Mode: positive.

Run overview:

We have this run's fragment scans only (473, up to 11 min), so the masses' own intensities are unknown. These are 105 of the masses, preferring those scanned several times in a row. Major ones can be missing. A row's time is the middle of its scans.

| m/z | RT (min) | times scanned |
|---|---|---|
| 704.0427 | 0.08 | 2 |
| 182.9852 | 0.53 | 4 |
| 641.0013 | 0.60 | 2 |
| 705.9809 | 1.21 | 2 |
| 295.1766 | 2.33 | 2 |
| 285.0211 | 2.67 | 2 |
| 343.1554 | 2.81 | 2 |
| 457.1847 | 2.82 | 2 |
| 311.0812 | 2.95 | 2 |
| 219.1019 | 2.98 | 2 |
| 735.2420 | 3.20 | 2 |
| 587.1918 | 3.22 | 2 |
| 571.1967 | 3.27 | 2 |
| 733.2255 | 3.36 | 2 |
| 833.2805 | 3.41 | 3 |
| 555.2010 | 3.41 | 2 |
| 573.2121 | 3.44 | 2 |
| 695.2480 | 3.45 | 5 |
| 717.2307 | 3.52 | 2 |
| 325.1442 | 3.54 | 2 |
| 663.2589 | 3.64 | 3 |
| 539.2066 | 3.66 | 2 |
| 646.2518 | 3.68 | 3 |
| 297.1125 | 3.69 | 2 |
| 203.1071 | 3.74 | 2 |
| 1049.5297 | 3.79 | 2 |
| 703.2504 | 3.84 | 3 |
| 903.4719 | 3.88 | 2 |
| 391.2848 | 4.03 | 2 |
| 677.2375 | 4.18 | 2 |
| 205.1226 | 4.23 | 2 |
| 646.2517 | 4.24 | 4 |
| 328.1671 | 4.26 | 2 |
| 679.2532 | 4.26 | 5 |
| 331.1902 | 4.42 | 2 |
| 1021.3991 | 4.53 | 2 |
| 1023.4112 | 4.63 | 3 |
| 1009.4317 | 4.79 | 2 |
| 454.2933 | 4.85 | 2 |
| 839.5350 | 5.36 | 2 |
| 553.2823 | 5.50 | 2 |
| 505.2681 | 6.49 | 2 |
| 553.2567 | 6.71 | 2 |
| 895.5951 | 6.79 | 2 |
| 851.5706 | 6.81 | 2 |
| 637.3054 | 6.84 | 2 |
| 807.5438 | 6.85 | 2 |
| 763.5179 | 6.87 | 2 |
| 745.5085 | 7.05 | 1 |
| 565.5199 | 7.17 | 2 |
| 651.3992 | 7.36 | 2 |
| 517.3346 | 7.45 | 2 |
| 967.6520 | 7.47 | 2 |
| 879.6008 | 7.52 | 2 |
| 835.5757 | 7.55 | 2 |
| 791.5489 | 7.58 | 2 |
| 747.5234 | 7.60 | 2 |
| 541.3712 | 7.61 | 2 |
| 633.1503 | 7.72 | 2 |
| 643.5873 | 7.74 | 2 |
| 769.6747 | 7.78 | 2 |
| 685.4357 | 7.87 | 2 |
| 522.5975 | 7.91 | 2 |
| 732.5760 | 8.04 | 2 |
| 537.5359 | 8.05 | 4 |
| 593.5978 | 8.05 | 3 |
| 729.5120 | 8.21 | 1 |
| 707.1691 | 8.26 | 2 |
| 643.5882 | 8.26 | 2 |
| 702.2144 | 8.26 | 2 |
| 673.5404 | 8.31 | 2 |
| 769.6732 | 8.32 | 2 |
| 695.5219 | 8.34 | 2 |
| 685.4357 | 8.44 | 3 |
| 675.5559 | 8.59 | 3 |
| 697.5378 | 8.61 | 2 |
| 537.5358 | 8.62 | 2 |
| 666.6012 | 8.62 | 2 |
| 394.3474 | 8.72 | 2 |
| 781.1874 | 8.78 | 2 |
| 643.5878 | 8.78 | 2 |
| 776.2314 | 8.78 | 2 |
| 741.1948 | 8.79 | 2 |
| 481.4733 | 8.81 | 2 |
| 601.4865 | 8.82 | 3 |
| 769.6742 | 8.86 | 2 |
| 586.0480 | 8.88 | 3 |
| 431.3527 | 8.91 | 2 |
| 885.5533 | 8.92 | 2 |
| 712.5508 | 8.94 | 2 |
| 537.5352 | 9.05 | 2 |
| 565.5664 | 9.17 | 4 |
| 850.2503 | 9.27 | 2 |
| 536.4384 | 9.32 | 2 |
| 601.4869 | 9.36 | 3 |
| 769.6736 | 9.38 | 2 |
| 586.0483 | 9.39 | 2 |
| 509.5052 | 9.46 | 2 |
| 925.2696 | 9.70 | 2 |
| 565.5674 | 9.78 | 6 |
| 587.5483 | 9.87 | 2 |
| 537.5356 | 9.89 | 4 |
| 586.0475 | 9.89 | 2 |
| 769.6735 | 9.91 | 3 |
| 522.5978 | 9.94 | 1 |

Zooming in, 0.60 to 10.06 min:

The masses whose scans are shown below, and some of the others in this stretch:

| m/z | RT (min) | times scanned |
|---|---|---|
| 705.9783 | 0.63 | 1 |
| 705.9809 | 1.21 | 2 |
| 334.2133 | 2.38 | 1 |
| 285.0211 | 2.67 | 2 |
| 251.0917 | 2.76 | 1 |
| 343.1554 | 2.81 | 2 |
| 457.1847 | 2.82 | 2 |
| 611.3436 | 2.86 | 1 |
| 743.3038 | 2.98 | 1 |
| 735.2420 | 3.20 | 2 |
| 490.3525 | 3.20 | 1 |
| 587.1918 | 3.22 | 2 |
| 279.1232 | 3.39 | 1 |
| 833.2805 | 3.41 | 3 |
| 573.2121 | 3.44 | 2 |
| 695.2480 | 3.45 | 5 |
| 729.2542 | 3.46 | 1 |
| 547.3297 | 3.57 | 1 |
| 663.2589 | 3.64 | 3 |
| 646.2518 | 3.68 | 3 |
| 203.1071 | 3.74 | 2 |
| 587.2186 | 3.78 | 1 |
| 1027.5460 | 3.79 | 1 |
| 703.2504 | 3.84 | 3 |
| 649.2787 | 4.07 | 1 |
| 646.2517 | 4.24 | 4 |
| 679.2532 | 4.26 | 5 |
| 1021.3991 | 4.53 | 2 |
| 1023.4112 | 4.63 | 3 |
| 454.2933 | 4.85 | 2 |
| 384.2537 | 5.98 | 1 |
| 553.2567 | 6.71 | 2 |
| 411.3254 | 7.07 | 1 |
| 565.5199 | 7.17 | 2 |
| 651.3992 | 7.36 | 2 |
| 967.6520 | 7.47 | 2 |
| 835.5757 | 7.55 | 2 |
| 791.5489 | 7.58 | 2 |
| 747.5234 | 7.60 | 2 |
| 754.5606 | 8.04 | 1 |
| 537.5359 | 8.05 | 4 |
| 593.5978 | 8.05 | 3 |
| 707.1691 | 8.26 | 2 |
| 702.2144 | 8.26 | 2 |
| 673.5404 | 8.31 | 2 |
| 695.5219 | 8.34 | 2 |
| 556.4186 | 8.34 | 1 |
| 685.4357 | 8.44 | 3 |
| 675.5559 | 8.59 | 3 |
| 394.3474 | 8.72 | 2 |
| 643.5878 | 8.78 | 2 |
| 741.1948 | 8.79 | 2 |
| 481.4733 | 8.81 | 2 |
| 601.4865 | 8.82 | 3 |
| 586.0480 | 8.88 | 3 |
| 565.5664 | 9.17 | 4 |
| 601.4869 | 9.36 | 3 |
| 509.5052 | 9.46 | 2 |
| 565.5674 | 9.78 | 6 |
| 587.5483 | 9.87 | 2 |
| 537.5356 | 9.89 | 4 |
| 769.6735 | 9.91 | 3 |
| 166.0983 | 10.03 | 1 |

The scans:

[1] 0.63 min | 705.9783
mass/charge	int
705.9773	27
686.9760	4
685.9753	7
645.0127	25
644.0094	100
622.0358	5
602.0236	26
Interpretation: Formula only (level 4): C19H22FNO20S2, [M+K]+.
Peak formulas, by exact mass:
  705.9773 = C19H22FKNO20S2+ (precursor)
  685.9753 = C19H21KNO20S2+
  644.0094 = C19H22FKO19S+•
  622.0358 = C18H21FNO20S+
  602.0236 = C17H22FKNO17S+

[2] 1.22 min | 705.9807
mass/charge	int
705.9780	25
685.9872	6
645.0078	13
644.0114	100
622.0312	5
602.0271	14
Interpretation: C19H22FKNO20S2+ fits the precursor's mass; [M+K]+ of C19H22FNO20S2. Structure not assigned.
Peak formulas, by exact mass:
  705.9780 = C19H22FKNO20S2+ (precursor)
  645.0078 = C18H21FKNO19S+•
  644.0114 = C19H22FKO19S+•
  622.0312 = C19H21KNO20+
  602.0271 = C19H22O18S2+•

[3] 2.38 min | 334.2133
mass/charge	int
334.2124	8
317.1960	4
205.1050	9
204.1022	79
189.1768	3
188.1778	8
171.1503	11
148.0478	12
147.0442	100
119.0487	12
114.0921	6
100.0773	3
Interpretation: Likely formula C18H27N3O3 ([M+H]+, ion C18H28N3O3+).
Possible structures for C18H27N3O3 [M+H]+ (probability):
  CC(=O)NCCCCNCCCNC(=O)C=Cc1ccc(O)cc1 (in silico) 16%
  CC(=O)NCCCNCCCCNC(=O)C=Cc1ccc(O)cc1 (in silico) 8%
  not listed 76%
Peak formulas, by exact mass:
  334.2124 = C18H28N3O3+ (precursor)
  204.1022 = C12H14NO2+
  171.1503 = C9H19N2O+
  147.0442 = C9H7O2+
  119.0487 = C8H7O+
  114.0921 = C6H12NO+

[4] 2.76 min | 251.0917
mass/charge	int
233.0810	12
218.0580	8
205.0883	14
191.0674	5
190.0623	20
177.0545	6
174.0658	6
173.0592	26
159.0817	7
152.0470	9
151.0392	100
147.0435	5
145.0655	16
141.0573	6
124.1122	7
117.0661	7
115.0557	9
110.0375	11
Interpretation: Ion formula C13H15O5+; adduct and structure open. This ion alone may not settle the call.
Peak formulas, by exact mass:
  233.0810 = C13H13O4+
  190.0623 = C11H10O3+•
  177.0545 = C10H9O3+
  173.0592 = C11H9O2+
  159.0817 = C11H11O+
  151.0392 = C8H7O3+
  147.0435 = C9H7O2+
  145.0655 = C10H9O+
  110.0375 = C6H6O2+•

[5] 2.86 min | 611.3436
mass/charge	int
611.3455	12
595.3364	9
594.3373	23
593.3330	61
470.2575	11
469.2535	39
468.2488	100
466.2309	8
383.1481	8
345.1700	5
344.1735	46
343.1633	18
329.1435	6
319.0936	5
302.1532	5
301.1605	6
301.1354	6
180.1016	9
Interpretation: Likely formula C33H46N4O7 ([M+H]+, ion C33H47N4O7+). Class: Tetrapyrroles and derivatives.
Possible structures for C33H46N4O7 [M+H]+ (probability):
  CCC1C(C=C2NC(Cc3[nH]c(CC4NC(=O)C(C(C)O)=C4C)c(C)c3CCC(=O)O)=C(CCC(=O)O)C2C)NC(=O)C1C 6%
  CC=C1C(O)NC(Cc2[nH]c(C=c3[nH]c(=C(O)C4NC(=O)C(C)C4CC)c(C)c3CCC(=O)O)c(CCC(=O)O)c2C)C1C 6%
  not listed 88%
Peak formulas, by exact mass:
  611.3455 = C33H47N4O7+ (precursor)
  593.3330 = C33H45N4O6+
  468.2488 = C26H34N3O5+
  344.1735 = C19H24N2O4+•
  343.1633 = C16H25NO7+•
  319.0936 = C15H15N2O6+
  180.1016 = C10H14NO2+

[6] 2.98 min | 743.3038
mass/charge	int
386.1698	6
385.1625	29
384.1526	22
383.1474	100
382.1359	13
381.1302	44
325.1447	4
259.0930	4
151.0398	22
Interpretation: Tentative composition C40H48NaO12+.
Peak formulas, by exact mass:
  385.1625 = C20H26NaO6+
  383.1474 = C20H24NaO6+
  151.0398 = C8H7O3+

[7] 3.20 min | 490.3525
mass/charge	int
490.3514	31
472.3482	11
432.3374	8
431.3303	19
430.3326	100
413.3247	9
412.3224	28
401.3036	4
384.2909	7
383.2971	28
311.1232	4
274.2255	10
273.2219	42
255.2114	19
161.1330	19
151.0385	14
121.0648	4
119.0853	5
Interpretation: Likely formula C29H47NO5 ([M+H]+, ion C29H48NO5+). Class: Steroids and steroid derivatives.
Possible structures for C29H47NO5 [M+H]+ (probability):
  CC(=O)OC1CC(CO)CNC12OC1CC3C4CCC5CC(O)CCC5(C)C4CCC3(C)C1C2C (in silico) 15%
  CC(=O)OC1CCC2(C)C(CCC3C2CCC2(C)C3CC3OC4(NCC(CO)CC4O)C(C)C32)C1 (in silico) 3%
  not listed 82%
Peak formulas, by exact mass:
  490.3514 = C29H48NO5+ (precursor)
  430.3326 = C27H44NO3+
  412.3224 = C27H42NO2+
  384.2909 = C25H38NO2+
  273.2219 = C19H29O+
  255.2114 = C19H27+
  161.1330 = C12H17+
  151.0385 = C8H7O3+
  121.0648 = C8H9O+
  119.0853 = C9H11+

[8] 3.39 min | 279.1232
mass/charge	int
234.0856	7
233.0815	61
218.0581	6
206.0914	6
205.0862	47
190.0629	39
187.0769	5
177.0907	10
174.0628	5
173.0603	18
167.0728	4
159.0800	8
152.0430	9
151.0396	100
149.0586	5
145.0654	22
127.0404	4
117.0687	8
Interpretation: Likely formula C15H18O5 ([M+H]+, ion C15H19O5+).
Peak formulas, by exact mass:
  233.0815 = C13H13O4+
  205.0862 = C12H13O3+
  190.0629 = C11H10O3+•
  177.0907 = C11H13O2+
  173.0603 = C11H9O2+
  159.0800 = C11H11O+
  151.0396 = C8H7O3+
  145.0654 = C10H9O+

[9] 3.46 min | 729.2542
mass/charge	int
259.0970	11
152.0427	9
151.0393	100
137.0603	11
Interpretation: Ion formula C40H41O13+; adduct and structure open.
Peak formulas, by exact mass:
  259.0970 = C15H15O4+
  151.0393 = C8H7O3+
  137.0603 = C8H9O2+

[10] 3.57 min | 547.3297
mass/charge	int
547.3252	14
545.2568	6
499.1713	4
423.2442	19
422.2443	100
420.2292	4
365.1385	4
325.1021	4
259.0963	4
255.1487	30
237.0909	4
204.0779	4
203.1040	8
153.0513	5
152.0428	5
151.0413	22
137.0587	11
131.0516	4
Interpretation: Likely formula C32H42N4O4 ([M+H]+, ion C32H43N4O4+). Class: Tetrapyrroles and derivatives.
Peak formulas, by exact mass:
  547.3252 = C32H43N4O4+ (precursor)
  423.2442 = C29H31N2O+
  422.2443 = C25H32N3O3+
  420.2292 = C25H30N3O3+
  237.0909 = C16H13O2+
  204.0779 = C10H10N3O2+
  203.1040 = C8H15N2O4+
  137.0587 = C6H7N3O+•

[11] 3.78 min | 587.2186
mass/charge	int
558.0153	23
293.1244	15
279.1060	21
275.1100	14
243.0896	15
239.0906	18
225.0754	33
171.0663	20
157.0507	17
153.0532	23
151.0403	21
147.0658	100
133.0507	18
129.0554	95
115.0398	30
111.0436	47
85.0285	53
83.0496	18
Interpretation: Tentative composition C23H39O17+. Class: Organooxygen compounds.
Peak formulas, by exact mass:
  293.1244 = C12H21O8+
  225.0754 = C11H13O5+
  171.0663 = C8H11O4+
  157.0507 = C7H9O4+
  151.0403 = C8H7O3+
  147.0658 = C6H11O4+
  133.0507 = C5H9O4+
  129.0554 = C6H9O3+
  115.0398 = C5H7O3+
  111.0436 = C6H7O2+
  85.0285 = C4H5O2+
  83.0496 = C5H7O+

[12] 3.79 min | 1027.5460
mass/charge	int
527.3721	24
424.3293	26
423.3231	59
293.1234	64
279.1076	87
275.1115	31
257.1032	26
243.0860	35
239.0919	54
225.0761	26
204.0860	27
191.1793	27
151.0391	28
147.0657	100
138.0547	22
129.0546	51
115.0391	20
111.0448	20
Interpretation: Likely formula C52H82O20 ([M+H]+, ion C52H83O20+).
Possible structures for C52H82O20 [M+H]+ (probability):
  C=C1CCC2(C(=O)OC3OC(CO)C(O)C(O)C3O)CCC3(C)C(=CCC4C5(C)CCC(OC6OCC(O)C(O)C6OC6OC(C)C(O)C(OC7OC(C)C(O)C(O)C7O)C6O)C(C)(C)C5CCC43C)C2C1 (in silico) 17%
  C=C1CCC2(C(=O)O)CCC3(C)C(=CCC4C5(C)CCC(OC6OCC(O)C(O)C6OC6OC(C)C(O)C(OC7OC(CO)C(O)C(OC8OC(C)C(O)C(O)C8O)C7O)C6O)C(C)(C)C5CCC43C)C2C1 8%
  not listed 75%
Peak formulas, by exact mass:
  293.1234 = C12H21O8+
  279.1076 = C11H19O8+
  257.1032 = C12H17O6+
  243.0860 = C11H15O6+
  239.0919 = C12H15O5+
  225.0761 = C11H13O5+
  191.1793 = C14H23+
  151.0391 = C8H7O3+
  147.0657 = C6H11O4+
  129.0546 = C6H9O3+
  115.0391 = C5H7O3+
  111.0448 = C6H7O2+

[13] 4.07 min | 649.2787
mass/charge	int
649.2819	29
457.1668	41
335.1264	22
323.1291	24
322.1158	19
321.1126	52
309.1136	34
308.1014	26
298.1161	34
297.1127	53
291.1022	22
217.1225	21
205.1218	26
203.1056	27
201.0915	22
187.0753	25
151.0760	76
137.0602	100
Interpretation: By mass alone: 151.0760 C9H11O2+, 137.0602 C8H9O2+.

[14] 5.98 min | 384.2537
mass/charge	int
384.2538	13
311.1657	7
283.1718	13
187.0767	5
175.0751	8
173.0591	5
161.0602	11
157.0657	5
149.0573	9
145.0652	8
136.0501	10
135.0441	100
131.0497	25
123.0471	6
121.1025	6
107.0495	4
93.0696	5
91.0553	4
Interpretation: Putatively guineensine (C24H33NO3, [M+H]+): CC(C)CNC(=O)C=CC=CCCCCCCC=Cc1ccc2c(c1)OCO2 Chain, branch and double-bond positions are not determined. Belongs to Organoheterocyclic compounds > Benzodioxoles.
Peak formulas, by exact mass:
  384.2538 = C24H34NO3+ (precursor)
  311.1657 = C20H23O3+
  187.0767 = C12H11O2+
  175.0751 = C11H11O2+
  161.0602 = C10H9O2+
  157.0657 = C11H9O+
  145.0652 = C10H9O+
  135.0441 = C8H7O2+
  131.0497 = C9H7O+
  107.0495 = C7H7O+
  91.0553 = C7H7+

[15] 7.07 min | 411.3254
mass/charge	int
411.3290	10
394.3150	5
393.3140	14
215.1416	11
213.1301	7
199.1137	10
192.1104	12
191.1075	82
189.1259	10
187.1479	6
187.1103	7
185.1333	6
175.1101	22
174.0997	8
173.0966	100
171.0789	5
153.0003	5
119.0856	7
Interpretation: Likely formula C28H42O2 ([M+H]+, ion C28H43O2+). Class: Steroids and steroid derivatives. This scan alone may not settle the call.
Possible structures (probability):
  C=C(CCC(C)C1CCC2C3=C(CCC21C)C1(C)CCC(O)CC1=CC3=O)C(C)C as [M+H]+ (in silico) 11%
  Ergosterol peroxide, CC(C)C(C)C=CC(C)C1CCC2C1(C)CCC1C23C=CC2(CC(O)CCC12C)OO3 as [M+H-H2O]+ 6%
  not listed 83%
Peak formulas, by exact mass:
  411.3290 = C28H43O2+ (precursor)
  191.1075 = C12H15O2+
  187.1479 = C14H19+
  185.1333 = C14H17+
  173.0966 = C12H13O+
  119.0856 = C9H11+

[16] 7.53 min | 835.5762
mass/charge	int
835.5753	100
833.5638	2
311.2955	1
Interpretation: Ion formula C42H84NaO14+; adduct and structure open. This ion alone may not settle the call.

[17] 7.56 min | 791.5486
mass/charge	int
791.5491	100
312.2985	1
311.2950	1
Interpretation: Tentatively CCCCCCCCCCCCCCCCCC(=O)OCCOCCOCCOCCOCCOCCOCCOCCOCCOCCOCCO or a related isomer (C40H80O13, [M+Na]+). This ion alone may not settle the call.
Peak formulas, by exact mass:
  791.5491 = C40H80NaO13+ (precursor)
  311.2950 = C20H39O2+

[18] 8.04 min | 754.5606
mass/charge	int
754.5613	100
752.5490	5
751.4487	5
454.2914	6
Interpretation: Tentative composition C44H77NNaO7+. This ion alone may not settle the call.

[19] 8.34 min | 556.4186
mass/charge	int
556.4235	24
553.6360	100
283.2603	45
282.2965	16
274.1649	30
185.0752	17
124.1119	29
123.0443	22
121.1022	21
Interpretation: By mass alone: 124.1119 C8H14N+, 123.0443 C7H7O2+.

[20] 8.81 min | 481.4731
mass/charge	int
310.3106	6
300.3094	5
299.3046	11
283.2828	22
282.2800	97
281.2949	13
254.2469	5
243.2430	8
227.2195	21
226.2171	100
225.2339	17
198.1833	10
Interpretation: Likely formula C30H60N2O2 ([M+H]+, ion C30H61N2O2+).
Possible structures for C30H60N2O2 [M+H]+ (probability):
  CCCCCCCCCCCCCCCC(=O)NCCNC(=O)CCCCCCCCCCC (in silico) 18%
  not listed 82%
Peak formulas, by exact mass:
  310.3106 = C20H40NO+
  282.2800 = C18H36NO+
  281.2949 = C18H37N2+
  243.2430 = C14H31N2O+
  226.2171 = C14H28NO+
  225.2339 = C14H29N2+

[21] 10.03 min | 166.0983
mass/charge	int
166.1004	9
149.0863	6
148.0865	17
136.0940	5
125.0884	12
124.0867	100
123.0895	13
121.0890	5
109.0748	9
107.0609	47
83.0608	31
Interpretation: Likely formula C8H11N3O ([M+H]+, ion C8H12N3O+).
Peak formulas, by exact mass:
  148.0865 = C8H10N3+
  124.0867 = C6H10N3+
  107.0609 = C6H7N2+
  83.0608 = C4H7N2+

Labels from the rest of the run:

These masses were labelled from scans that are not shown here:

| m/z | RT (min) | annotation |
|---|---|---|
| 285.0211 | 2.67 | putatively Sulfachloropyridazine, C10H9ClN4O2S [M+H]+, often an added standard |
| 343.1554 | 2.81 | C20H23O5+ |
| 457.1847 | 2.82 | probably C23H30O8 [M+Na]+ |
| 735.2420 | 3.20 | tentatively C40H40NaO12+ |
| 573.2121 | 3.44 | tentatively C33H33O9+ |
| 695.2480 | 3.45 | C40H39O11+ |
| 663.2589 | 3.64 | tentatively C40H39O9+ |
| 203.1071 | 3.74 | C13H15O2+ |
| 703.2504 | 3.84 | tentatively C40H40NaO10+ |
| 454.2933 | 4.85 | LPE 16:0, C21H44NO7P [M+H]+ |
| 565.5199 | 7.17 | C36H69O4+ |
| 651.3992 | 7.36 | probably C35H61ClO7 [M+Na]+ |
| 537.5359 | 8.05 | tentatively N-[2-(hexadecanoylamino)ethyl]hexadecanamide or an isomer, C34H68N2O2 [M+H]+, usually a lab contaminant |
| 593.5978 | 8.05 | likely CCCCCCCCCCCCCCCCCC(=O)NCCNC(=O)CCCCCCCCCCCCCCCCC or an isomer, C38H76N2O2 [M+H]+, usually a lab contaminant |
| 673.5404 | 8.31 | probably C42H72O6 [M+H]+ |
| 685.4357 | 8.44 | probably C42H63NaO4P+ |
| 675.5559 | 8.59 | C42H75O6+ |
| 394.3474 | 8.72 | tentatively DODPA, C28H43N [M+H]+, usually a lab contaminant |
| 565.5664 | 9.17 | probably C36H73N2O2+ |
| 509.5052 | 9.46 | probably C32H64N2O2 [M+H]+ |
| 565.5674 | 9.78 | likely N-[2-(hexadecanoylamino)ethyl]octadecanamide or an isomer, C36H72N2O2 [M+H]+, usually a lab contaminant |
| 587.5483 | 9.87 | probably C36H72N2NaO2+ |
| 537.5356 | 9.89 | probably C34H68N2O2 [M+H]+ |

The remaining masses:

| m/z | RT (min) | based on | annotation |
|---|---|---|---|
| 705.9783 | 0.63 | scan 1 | probably C19H22FNO20S2 [M+K]+ |
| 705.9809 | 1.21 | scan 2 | probably C19H22FNO20S2 [M+K]+ |
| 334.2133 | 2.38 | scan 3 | probably C18H27N3O3 [M+H]+ |
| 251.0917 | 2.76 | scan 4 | probably C13H15O5+ |
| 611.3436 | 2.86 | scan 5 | probably C33H46N4O7 [M+H]+ |
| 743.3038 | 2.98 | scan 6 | tentatively C40H48NaO12+ |
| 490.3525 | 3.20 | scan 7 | probably C29H47NO5 [M+H]+ |
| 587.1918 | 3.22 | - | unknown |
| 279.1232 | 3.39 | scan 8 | probably C15H18O5 [M+H]+ |
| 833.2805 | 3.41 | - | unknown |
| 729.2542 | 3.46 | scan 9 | C40H41O13+ |
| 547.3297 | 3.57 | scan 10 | probably C32H42N4O4 [M+H]+ |
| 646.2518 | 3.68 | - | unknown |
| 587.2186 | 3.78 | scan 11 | tentatively C23H39O17+ |
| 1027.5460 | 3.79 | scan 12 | probably C52H82O20 [M+H]+ |
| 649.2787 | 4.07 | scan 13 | unknown |
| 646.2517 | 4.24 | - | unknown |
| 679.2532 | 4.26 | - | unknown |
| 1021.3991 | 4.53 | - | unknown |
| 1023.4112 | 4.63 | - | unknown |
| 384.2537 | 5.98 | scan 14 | putatively guineensine or an isomer, C24H33NO3 [M+H]+ |
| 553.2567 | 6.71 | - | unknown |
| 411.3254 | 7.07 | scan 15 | probably C28H42O2 [M+H]+ |
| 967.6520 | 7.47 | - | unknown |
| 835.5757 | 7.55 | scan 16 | probably C42H84NaO14+ |
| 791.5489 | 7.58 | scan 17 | tentatively CCCCCCCCCCCCCCCCCC(=O)OCCOCCOCCOCCOCCOCCOCCOCCOCCOCCOCCO or an isomer, C40H80O13 [M+Na]+, usually a lab contaminant |
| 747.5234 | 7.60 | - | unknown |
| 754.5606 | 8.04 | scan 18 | tentatively C44H77NNaO7+ |
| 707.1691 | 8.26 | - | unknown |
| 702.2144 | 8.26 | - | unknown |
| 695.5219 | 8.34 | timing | probably [M+Na]+ of the molecule that gives 673.5404 (C42H72O6) |
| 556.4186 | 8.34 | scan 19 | unknown |
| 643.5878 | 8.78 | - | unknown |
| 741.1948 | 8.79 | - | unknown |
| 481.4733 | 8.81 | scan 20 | probably C30H60N2O2 [M+H]+ |
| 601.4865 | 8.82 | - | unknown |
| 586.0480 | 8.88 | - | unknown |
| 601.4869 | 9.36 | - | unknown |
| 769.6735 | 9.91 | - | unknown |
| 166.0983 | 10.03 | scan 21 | probably C8H11N3O [M+H]+ |

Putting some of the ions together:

- At 8.31 min, 2 masses probably come from one molecule, C42H72O6: 673.5404 [M+H]+ and 695.5219 [M+Na]+.